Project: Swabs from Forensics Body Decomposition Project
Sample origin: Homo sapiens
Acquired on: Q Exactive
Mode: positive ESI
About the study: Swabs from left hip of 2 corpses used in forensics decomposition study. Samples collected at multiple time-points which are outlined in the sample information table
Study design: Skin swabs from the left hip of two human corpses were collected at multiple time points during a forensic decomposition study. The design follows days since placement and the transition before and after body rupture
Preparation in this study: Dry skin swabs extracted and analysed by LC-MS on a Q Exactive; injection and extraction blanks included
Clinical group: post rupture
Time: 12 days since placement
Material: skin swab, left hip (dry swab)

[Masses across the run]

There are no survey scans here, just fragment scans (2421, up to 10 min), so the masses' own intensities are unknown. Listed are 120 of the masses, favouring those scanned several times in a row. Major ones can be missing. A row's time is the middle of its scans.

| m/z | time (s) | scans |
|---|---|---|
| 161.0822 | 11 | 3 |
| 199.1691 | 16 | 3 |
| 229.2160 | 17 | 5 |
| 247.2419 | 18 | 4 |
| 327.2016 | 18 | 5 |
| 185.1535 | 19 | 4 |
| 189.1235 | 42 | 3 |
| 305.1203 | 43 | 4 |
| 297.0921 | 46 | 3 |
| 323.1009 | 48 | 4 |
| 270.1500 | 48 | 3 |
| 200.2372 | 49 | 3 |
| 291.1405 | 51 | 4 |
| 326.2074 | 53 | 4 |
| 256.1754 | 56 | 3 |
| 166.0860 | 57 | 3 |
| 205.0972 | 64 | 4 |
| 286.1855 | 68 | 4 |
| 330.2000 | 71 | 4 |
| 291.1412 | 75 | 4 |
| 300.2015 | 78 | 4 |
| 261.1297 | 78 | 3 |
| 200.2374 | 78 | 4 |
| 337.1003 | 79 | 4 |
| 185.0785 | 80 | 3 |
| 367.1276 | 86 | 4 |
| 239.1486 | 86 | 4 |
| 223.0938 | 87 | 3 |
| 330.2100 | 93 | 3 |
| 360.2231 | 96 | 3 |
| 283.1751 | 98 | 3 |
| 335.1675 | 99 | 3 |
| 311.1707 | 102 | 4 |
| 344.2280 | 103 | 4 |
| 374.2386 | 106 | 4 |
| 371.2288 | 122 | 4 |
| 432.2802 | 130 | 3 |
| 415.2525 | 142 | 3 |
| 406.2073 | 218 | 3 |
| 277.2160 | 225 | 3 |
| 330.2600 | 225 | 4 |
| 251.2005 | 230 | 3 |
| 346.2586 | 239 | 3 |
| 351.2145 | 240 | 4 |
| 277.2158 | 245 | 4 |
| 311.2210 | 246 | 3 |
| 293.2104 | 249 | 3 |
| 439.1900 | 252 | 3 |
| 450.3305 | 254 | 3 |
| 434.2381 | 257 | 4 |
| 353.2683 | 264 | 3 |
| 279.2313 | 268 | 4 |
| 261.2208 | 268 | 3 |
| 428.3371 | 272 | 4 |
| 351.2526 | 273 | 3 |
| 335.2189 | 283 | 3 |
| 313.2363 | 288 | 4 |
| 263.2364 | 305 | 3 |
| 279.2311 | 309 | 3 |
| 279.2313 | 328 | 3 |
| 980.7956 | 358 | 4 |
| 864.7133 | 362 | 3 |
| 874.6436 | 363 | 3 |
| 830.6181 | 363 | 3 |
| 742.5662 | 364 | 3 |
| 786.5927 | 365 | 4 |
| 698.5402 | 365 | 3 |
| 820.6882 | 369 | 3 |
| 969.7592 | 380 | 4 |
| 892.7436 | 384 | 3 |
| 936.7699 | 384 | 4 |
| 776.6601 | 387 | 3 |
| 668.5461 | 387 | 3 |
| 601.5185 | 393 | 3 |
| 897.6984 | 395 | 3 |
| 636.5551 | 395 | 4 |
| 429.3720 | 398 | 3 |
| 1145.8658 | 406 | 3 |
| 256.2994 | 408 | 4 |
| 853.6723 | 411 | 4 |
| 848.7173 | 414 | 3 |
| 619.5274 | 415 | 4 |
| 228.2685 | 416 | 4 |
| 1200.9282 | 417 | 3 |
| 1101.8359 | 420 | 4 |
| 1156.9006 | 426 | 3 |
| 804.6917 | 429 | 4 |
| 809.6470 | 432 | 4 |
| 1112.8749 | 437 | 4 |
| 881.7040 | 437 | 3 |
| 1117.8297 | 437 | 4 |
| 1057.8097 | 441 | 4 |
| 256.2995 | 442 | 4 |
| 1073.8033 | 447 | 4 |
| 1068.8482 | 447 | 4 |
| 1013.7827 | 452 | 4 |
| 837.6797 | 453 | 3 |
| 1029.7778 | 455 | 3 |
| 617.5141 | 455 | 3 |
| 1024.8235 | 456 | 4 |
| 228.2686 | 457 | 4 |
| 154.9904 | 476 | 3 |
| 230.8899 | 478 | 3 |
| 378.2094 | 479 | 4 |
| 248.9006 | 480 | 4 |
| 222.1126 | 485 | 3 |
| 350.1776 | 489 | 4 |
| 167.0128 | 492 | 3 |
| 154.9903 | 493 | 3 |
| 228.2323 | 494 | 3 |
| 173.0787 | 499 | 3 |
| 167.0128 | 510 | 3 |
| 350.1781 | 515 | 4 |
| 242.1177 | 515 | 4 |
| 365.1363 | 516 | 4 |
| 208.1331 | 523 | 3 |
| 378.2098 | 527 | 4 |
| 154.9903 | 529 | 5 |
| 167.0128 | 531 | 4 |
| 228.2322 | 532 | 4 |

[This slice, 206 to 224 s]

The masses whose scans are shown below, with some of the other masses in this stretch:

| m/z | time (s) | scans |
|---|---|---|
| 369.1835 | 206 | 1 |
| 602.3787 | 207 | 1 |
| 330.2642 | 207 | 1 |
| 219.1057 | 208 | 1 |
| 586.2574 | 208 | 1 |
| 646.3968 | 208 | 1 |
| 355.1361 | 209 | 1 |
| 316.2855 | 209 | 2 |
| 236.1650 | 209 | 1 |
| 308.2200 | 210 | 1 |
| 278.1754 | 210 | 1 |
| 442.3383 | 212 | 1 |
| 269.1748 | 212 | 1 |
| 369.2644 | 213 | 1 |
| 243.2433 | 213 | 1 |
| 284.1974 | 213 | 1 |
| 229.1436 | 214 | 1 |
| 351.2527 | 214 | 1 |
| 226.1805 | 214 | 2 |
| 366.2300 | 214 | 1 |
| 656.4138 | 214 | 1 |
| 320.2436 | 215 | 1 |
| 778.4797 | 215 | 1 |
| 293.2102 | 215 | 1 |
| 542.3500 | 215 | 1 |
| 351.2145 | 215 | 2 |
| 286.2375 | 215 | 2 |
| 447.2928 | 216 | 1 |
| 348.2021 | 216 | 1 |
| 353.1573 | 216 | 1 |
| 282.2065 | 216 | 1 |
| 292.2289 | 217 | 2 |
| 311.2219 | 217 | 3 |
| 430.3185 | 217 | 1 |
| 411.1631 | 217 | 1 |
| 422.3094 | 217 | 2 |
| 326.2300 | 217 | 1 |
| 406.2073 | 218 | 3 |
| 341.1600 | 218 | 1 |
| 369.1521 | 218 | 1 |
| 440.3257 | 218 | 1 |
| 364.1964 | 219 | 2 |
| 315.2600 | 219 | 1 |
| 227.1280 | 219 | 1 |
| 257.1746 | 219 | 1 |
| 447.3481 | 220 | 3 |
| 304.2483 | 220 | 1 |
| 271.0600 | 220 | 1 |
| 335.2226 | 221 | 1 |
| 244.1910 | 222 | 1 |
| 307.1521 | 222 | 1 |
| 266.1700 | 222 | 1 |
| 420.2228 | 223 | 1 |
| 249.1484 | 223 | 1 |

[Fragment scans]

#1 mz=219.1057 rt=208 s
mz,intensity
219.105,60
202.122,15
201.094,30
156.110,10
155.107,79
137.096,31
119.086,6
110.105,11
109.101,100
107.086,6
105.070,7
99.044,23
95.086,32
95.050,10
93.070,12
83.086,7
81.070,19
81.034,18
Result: Candidate ion formulas, none certain: C10H19O3S+, score 0.54. If C10H19O3S+: fragment formulas: 201.094 C10H17O2S+, 155.107 C9H15O2+, 137.096 C9H13O+, 119.086 C9H11+, 109.101 C8H13+, 107.086 C8H11+, 105.070 C8H9+, 99.044 C5H7O2+, 95.086 C7H11+, 95.050 C6H7O+, 93.070 C7H9+, 83.086 C6H11+, 81.070 C6H9+, 81.034 C5H5O+. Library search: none.

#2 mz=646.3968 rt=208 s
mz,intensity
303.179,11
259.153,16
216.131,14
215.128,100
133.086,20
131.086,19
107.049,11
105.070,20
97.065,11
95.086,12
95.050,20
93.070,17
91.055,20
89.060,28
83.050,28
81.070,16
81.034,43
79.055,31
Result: C29H60NO14+; most likely C29H56O14 as [M+NH4]+. No structure assigned. Estimated probability 0.97.
Peaks:
  79.055 C6H7+
  81.034 C5H5O+
  81.070 C6H9+
  83.050 C5H7O+
  89.060 C4H9O2+
  91.055 C7H7+
  93.070 C7H9+
  95.050 C6H7O+
  95.086 C7H11+
  97.065 C6H9O+
  105.070 C8H9+
  107.049 C7H7O+
  131.086 C10H11+
  215.128 C11H19O4+
  259.153 C13H23O5+
  303.179 C15H27O6+
Ranked candidates for C29H56O14 [M+NH4]+:
  C#CCOCCOCCOCCOCCOCCOCCOCCOCCOCCOCCOCCOCCOCCO 14%
  O=C(O)CCCCCCCC(=O)OCCOCCOCCOCCOCCOCCOCCOCCOCCOCCO (in silico) 11%
  something else 75%

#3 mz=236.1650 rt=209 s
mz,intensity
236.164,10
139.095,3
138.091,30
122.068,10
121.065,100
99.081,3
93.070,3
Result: [M+H]+ of C14H21NO2; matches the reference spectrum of CCCCCC(=O)NCCc1ccc(O)cc1.
Peaks:
  93.070 C7H9+
  99.081 C6H11O+
  121.065 C8H9O+ (piece *CCc1ccc(O)cc1)
  138.091 C8H12NO+
  236.164 precursor

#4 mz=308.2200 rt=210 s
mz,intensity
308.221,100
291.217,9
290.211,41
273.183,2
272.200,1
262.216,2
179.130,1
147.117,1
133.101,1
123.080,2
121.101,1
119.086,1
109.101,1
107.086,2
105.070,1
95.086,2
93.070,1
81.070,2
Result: Composition C18H30NO3+; not identified further. Estimated probability 0.99.
Peaks:
  81.070 C6H9+
  95.086 C7H11+
  262.216 C17H28NO+
  290.211 C18H28NO2+
  308.221 precursor

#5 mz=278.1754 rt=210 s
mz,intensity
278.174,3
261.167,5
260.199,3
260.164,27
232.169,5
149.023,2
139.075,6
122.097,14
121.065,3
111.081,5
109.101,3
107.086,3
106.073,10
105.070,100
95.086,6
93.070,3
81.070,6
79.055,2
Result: C16H24NO3+; most likely C16H23NO3 as [M+H]+. No structure assigned. Estimated probability 0.90.
Peaks:
  81.070 C6H9+
  95.086 C7H11+
  105.070 C8H9+
  111.081 C7H11O+
  122.097 C8H12N+
  139.075 C8H11O2+
  232.169 C15H22NO+
  260.164 C16H22NO2+
  278.174 precursor

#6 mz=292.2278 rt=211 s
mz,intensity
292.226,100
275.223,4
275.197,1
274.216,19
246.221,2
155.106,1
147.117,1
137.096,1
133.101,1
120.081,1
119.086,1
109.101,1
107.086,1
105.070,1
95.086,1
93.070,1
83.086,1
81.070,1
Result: Composition C18H30NO2+; not identified further. Estimated probability 0.99.
Peaks:
  81.070 C6H9+
  93.070 C7H9+
  95.086 C7H11+
  105.070 C8H9+
  107.086 C8H11+
  119.086 C9H11+
  120.081 C8H10N+
  137.096 C9H13O+
  155.106 C9H15O2+
  246.221 C17H28N+
  274.216 C18H28NO+
  292.226 precursor

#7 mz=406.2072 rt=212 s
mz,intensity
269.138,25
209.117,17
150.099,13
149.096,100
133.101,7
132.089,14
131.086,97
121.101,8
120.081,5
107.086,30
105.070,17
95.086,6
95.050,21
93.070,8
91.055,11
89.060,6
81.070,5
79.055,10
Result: C18H32NO9+; most likely C18H28O9 as [M+NH4]+. No structure assigned. Estimated probability 0.95.
Peaks:
  79.055 C6H7+
  81.070 C6H9+
  89.060 C4H9O2+
  91.055 C7H7+
  93.070 C7H9+
  95.050 C6H7O+
  95.086 C7H11+
  105.070 C8H9+
  107.086 C8H11+
  131.086 C10H11+
  149.096 C10H13O+
  209.117 C12H17O3+
  269.138 C14H21O5+
Ranked candidates for C18H28O9 [M+NH4]+:
  CC(=O)OCC(OC(C)=O)C1(C)CCC(C(C)(COC(C)=O)OC(C)=O)O1 11%
  something else 89%

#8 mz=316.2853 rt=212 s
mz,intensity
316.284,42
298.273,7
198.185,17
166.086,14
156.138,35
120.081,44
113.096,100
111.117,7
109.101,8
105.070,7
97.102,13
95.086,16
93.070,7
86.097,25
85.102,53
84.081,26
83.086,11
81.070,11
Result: Ion formula probably C18H38NO3+. Estimated probability 0.82.
Peaks:
  81.070 C6H9+
  83.086 C6H11+
  85.102 C6H13+
  93.070 C7H9+
  95.086 C7H11+
  97.102 C7H13+
  105.070 C8H9+
  109.101 C8H13+
  111.117 C8H15+
  113.096 C7H13O+
  156.138 C9H18NO+
  198.185 C12H24NO+
  298.273 C18H36NO2+
  316.284 precursor

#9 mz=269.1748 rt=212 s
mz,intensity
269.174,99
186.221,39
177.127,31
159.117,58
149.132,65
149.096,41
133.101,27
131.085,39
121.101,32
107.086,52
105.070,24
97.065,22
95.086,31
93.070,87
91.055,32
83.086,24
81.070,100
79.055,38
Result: Composition C15H25O4+; not identified further. Estimated probability 1.00.
Peaks:
  79.055 C6H7+
  81.070 C6H9+
  83.086 C6H11+
  91.055 C7H7+
  93.070 C7H9+
  95.086 C7H11+
  97.065 C6H9O+
  105.070 C8H9+
  107.086 C8H11+
  131.085 C10H11+
  149.096 C10H13O+
  149.132 C11H17+
  159.117 C12H15+
  177.127 C12H17O+
  269.174 precursor

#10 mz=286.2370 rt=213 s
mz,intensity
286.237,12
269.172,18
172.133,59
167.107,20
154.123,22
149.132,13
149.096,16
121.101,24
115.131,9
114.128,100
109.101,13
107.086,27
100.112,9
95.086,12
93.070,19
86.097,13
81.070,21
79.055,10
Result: C16H32NO3+; most likely C16H31NO3 as [M+H]+. No structure assigned. Estimated probability 0.70.
Peaks:
  79.055 C6H7+
  81.070 C6H9+
  86.097 C5H12N+
  93.070 C7H9+
  95.086 C7H11+
  100.112 C6H14N+
  107.086 C8H11+
  109.101 C8H13+
  114.128 C7H16N+
  149.096 C10H13O+
  149.132 C11H17+
  154.123 C9H16NO+
  172.133 C9H18NO2+
  286.237 precursor

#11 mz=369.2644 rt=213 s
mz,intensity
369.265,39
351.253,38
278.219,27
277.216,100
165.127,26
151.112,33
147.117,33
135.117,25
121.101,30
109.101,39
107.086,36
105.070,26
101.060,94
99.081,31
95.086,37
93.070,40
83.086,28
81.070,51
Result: Ion formula probably C21H37O5+. Estimated probability 0.80.
Peaks:
  81.070 C6H9+
  83.086 C6H11+
  93.070 C7H9+
  95.086 C7H11+
  99.081 C6H11O+
  101.060 C5H9O2+
  105.070 C8H9+
  107.086 C8H11+
  109.101 C8H13+
  135.117 C10H15+
  147.117 C11H15+
  151.112 C10H15O+
  165.127 C11H17O+
  277.216 C18H29O2+
  351.253 C21H35O4+
  369.265 precursor

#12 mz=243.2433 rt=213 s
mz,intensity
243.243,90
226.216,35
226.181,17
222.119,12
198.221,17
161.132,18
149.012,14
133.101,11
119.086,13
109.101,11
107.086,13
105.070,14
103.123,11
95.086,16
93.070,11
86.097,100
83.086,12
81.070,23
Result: Ion formula probably C14H31N2O+. Estimated probability 0.55.
Peaks:
  81.070 C6H9+
  83.086 C6H11+
  86.097 C5H12N+
  93.070 C7H9+
  95.086 C7H11+
  103.123 C5H15N2+
  105.070 C8H9+
  107.086 C8H11+
  109.101 C8H13+
  119.086 C9H11+
  198.221 C13H28N+
  226.216 C14H28NO+
  243.243 precursor

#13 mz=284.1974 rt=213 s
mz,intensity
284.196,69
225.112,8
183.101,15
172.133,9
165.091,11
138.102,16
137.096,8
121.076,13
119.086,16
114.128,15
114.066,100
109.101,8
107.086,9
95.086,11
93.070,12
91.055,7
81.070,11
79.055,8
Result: Low-mass fragments fit 138.102 C7H12N3+, 121.076 C7H9N2+, 119.086 C9H11+, 114.128 C7H16N+, 114.066 C4H8N3O+, 109.101 C8H13+, 107.086 C8H11+, 95.086 C7H11+, 93.070 C7H9+, 91.055 C7H7+, 81.070 C6H9+, 79.055 C6H7+. Candidate ion formulas, none certain: C14H26N3O3+, score 0.10. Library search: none.

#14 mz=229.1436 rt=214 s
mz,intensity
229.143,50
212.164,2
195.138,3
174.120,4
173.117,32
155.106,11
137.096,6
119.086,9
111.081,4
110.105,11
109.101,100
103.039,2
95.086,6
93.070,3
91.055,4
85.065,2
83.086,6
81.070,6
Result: C12H21O4+; most likely C12H20O4 as [M+H]+. No structure assigned. Estimated probability 0.91.
Peaks:
  81.070 C6H9+
  83.086 C6H11+
  91.055 C7H7+
  95.086 C7H11+
  109.101 C8H13+
  111.081 C7H11O+
  119.086 C9H11+
  137.096 C9H13O+
  155.106 C9H15O2+
  173.117 C9H17O3+
  229.143 precursor

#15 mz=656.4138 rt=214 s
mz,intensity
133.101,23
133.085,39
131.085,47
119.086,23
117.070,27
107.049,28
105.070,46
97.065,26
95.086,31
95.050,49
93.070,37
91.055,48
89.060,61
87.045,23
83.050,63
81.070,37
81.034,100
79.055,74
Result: Low-mass fragments fit 131.085 C10H11+, 119.086 C9H11+, 117.070 C9H9+, 107.049 C7H7O+, 105.070 C8H9+, 97.065 C6H9O+, 95.086 C7H11+, 95.050 C6H7O+, 93.070 C7H9+, 91.055 C7H7+, 89.060 C4H9O2+, 87.045 C4H7O2+, 83.050 C5H7O+, 81.070 C6H9+, 81.034 C5H5O+, 79.055 C6H7+. Often a marker: 91.055 (benzyl or tropylium), 89.060 (polyethylene glycol unit); isomers are possible. Candidate ion formulas, none certain: C38H58NO8+, score 0.46; C31H63NO11P+, score 0.12. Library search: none.

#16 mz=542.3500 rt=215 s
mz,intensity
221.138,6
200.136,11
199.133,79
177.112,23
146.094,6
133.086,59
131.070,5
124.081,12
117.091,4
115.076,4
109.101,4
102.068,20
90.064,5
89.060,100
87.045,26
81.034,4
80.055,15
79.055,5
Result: Candidate ion formulas, none certain: C29H52NO6S+, score 0.57. Top candidate: [M+H]+ of C29H51NO6S. If C29H52NO6S+: fragments: 199.133 C11H19O3+, 131.070 C6H11O3+, 117.091 C6H13O2+, 115.076 C6H11O2+, 109.101 C8H13+, 87.045 C4H7O2+, 81.034 C5H5O+, 79.055 C6H7+. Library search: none.

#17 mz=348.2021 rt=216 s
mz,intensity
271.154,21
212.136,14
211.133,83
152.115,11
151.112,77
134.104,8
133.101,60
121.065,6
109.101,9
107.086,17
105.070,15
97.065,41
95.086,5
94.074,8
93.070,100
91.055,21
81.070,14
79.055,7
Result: C16H30NO7+; most likely C16H26O7 as [M+NH4]+. No structure assigned. Estimated probability 0.99.
Peaks:
  79.055 C6H7+
  81.070 C6H9+
  91.055 C7H7+
  93.070 C7H9+
  95.086 C7H11+
  97.065 C6H9O+
  105.070 C8H9+
  107.086 C8H11+
  109.101 C8H13+
  121.065 C8H9O+
  151.112 C10H15O+
  211.133 C12H19O3+
  271.154 C14H23O5+

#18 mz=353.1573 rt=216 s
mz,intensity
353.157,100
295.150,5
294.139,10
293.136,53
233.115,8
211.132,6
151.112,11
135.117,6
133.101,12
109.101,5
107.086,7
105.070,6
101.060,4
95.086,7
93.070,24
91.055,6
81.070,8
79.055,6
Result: Appears at about the same time as scan 17, and the two masses fit one molecule, C16H26O7, as [M+NH4]+ there and [M+Na]+ here. That would make the ion C16H26NaO7+.
Peaks:
  79.055 C6H7+
  81.070 C6H9+
  91.055 C7H7+
  93.070 C7H9+
  95.086 C7H11+
  101.060 C5H9O2+
  105.070 C8H9+
  107.086 C8H11+
  109.101 C8H13+
  135.117 C10H15+
  151.112 C10H15O+
  211.132 C12H19O3+
  233.115 C12H18NaO3+
  293.136 C14H22NaO5+
  353.157 precursor

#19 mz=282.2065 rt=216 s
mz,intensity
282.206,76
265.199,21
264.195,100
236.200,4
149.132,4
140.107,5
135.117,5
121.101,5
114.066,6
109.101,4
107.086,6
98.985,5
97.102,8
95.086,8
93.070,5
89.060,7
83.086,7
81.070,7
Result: Composition C16H28NO3+; not identified further. Estimated probability 1.00.
Peaks:
  81.070 C6H9+
  83.086 C6H11+
  93.070 C7H9+
  95.086 C7H11+
  97.102 C7H13+
  107.086 C8H11+
  109.101 C8H13+
  135.117 C10H15+
  140.107 C8H14NO+
  264.195 C16H26NO2+
  282.206 precursor

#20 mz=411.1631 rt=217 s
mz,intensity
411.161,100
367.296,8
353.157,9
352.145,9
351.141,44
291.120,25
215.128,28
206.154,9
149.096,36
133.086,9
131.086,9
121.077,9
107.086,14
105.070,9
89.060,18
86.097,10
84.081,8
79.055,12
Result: Appears at about the same time as scan 7, and together they fit one molecule, C18H28O9, as [M+NH4]+ there and [M+Na]+ here. From this scan alone: Low-mass fragments fit 131.086 C10H11+, 121.077 C7H9N2+, 107.086 C8H11+, 105.070 C8H9+, 89.060 C4H9O2+, 86.097 C5H12N+, 84.081 C5H10N+, 79.055 C6H7+. Often a marker: 89.060 (polyethylene glycol unit), 86.097 (leucine or isoleucine immonium), 84.081 (lysine or pipecolate immonium); isomers are possible. No formula scored well. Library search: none.

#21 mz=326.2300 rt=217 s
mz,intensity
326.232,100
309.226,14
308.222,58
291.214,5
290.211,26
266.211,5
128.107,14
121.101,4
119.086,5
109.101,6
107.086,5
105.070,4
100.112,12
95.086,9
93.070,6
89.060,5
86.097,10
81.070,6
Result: Neutral losses: H2O to 308.222, 2 H2O to 290.211. Low-mass fragments fit 119.086 C9H11+, 109.101 C8H13+, 107.086 C8H11+, 105.070 C8H9+, 100.112 C6H14N+, 95.086 C7H11+, 93.070 C7H9+, 89.060 C4H9O2+, 86.097 C5H12N+, 81.070 C6H9+. Often a marker: 86.097 (leucine or isoleucine immonium); isomers are possible. Candidate ion formulas, none certain: C16H33NNaO4+, score 0.35. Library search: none.

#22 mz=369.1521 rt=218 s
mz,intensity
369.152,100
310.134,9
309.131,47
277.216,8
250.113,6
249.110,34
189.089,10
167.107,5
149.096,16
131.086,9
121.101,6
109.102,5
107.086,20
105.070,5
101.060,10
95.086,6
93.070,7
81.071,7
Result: Composition C16H26NaO8+; not identified further. This ion alone may not settle the call. Estimated probability 0.93.
Peaks:
  81.071 C6H9+
  93.070 C7H9+
  95.086 C7H11+
  101.060 C5H9O2+
  105.070 C8H9+
  107.086 C8H11+
  109.102 C8H13+
  131.086 C10H11+
  149.096 C10H13O+
  167.107 C10H15O2+
  189.089 C10H14NaO2+
  249.110 C12H18NaO4+
  309.131 C14H22NaO6+
  369.152 precursor

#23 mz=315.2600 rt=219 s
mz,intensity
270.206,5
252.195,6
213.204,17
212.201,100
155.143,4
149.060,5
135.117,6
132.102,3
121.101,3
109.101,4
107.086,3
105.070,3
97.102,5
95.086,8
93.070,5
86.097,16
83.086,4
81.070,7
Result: Low-mass fragments fit 95.086 C7H11+, 93.070 C7H9+, 86.097 C5H12N+, 81.070 C6H9+. Often a marker: 86.097 (leucine or isoleucine immonium); isomers are possible. No formula scored well. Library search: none.

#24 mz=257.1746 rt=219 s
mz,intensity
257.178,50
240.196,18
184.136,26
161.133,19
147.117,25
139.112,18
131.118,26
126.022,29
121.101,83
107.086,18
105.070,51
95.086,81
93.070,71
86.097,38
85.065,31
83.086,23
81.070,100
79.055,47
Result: Low-mass fragments fit 107.086 C8H11+, 95.086 C7H11+, 93.070 C7H9+, 86.097 C5H12N+, 85.065 C5H9O+, 83.086 C6H11+, 81.070 C6H9+, 79.055 C6H7+. Often a marker: 86.097 (leucine or isoleucine immonium); isomers are possible. No formula scored well. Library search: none.

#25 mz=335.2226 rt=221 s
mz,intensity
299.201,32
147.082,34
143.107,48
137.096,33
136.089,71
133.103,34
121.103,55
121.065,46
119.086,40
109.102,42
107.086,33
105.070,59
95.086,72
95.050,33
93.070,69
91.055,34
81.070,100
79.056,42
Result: Low-mass fragments fit 137.096 C9H13O+, 119.086 C9H11+, 109.102 C8H13+, 107.086 C8H11+, 105.070 C8H9+, 95.086 C7H11+, 95.050 C6H7O+, 93.070 C7H9+, 91.055 C7H7+, 81.070 C6H9+. Often a marker: 91.055 (benzyl or tropylium); isomers are possible. No formula scored well. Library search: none.

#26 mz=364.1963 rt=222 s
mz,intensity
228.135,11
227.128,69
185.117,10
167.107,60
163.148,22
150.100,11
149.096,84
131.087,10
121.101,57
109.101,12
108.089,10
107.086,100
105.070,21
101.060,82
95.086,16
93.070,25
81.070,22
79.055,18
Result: C16H30NO8+; most likely C16H26O8 as [M+NH4]+. No structure assigned. Estimated probability 0.96. Likely class: Carboxylic acids and derivatives.
Peaks:
  79.055 C6H7+
  81.070 C6H9+
  93.070 C7H9+
  95.086 C7H11+
  101.060 C5H9O2+
  105.070 C8H9+
  107.086 C8H11+
  109.101 C8H13+
  149.096 C10H13O+
  163.148 C12H19+
  167.107 C10H15O2+
  185.117 C10H17O3+
  227.128 C12H19O4+

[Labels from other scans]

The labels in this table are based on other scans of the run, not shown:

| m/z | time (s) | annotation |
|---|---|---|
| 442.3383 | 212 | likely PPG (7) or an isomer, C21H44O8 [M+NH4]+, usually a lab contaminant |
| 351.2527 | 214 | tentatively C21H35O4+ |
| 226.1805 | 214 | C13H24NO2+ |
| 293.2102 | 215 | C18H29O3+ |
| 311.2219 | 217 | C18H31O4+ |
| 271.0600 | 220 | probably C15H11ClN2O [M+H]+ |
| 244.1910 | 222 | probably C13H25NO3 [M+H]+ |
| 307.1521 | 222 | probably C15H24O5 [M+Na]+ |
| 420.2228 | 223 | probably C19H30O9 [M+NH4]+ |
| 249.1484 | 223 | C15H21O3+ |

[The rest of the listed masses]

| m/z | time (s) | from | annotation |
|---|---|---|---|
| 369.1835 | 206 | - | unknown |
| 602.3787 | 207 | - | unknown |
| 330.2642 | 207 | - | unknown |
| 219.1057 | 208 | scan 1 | unknown |
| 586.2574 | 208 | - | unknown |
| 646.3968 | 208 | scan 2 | probably C29H56O14 [M+NH4]+ |
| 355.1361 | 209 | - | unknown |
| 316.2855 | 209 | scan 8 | tentatively C18H38NO3+ |
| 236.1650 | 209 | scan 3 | putatively CCCCCC(=O)NCCc1ccc(O)cc1, C14H21NO2 [M+H]+ |
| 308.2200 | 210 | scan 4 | C18H30NO3+ |
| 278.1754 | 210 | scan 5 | probably C16H23NO3 [M+H]+ |
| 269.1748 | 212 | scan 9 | C15H25O4+ |
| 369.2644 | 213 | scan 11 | tentatively C21H37O5+ |
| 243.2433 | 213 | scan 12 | tentatively C14H31N2O+ |
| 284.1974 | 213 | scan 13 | unknown |
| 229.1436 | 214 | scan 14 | probably C12H20O4 [M+H]+ |
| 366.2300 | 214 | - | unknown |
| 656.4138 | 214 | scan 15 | unknown |
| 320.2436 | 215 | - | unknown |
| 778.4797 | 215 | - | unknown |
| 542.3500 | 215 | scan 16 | unknown |
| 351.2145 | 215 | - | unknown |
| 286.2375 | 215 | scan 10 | probably C16H31NO3 [M+H]+ |
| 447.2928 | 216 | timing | probably [M+Na]+ of the molecule that gives 442.3383 (likely PPG (7) or an isomer), usually a lab contaminant |
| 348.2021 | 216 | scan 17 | probably C16H26O7 [M+NH4]+ |
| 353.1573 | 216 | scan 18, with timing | probably [M+Na]+ of the molecule that gives 348.2021 (C16H26O7) |
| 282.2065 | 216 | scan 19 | C16H28NO3+ |
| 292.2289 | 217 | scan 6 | C18H30NO2+ |
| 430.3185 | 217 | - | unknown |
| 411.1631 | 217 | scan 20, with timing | probably [M+Na]+ of the molecule that gives 406.2073 (C18H28O9) |
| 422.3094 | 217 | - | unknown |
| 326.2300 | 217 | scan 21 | unknown |
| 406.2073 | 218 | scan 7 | probably C18H28O9 [M+NH4]+ |
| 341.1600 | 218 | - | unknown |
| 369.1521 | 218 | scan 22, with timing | probably [M+Na]+ of the molecule that gives 364.1964 (C16H26O8) |
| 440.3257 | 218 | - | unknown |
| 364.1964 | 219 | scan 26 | probably C16H26O8 [M+NH4]+ |
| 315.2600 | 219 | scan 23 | unknown |
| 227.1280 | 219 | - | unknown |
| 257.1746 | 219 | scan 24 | unknown |
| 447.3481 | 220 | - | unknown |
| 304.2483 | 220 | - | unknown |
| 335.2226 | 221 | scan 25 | unknown |
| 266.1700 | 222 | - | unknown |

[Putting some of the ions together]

- At 212 s, 2 masses probably come from one molecule, likely PPG (7) or an isomer (C21H44O8), usually a lab contaminant: 442.3383 [M+NH4]+ and 447.2928 [M+Na]+.
- At 216 s, 2 masses probably come from one molecule, C16H26O7: 348.2021 [M+NH4]+ and 353.1573 [M+Na]+.
- At 218 s, 2 masses probably come from one molecule, C18H28O9: 406.2073 [M+NH4]+ and 411.1631 [M+Na]+.
- At 219 s, 2 masses probably come from one molecule, C16H26O8: 364.1964 [M+NH4]+ and 369.1521 [M+Na]+.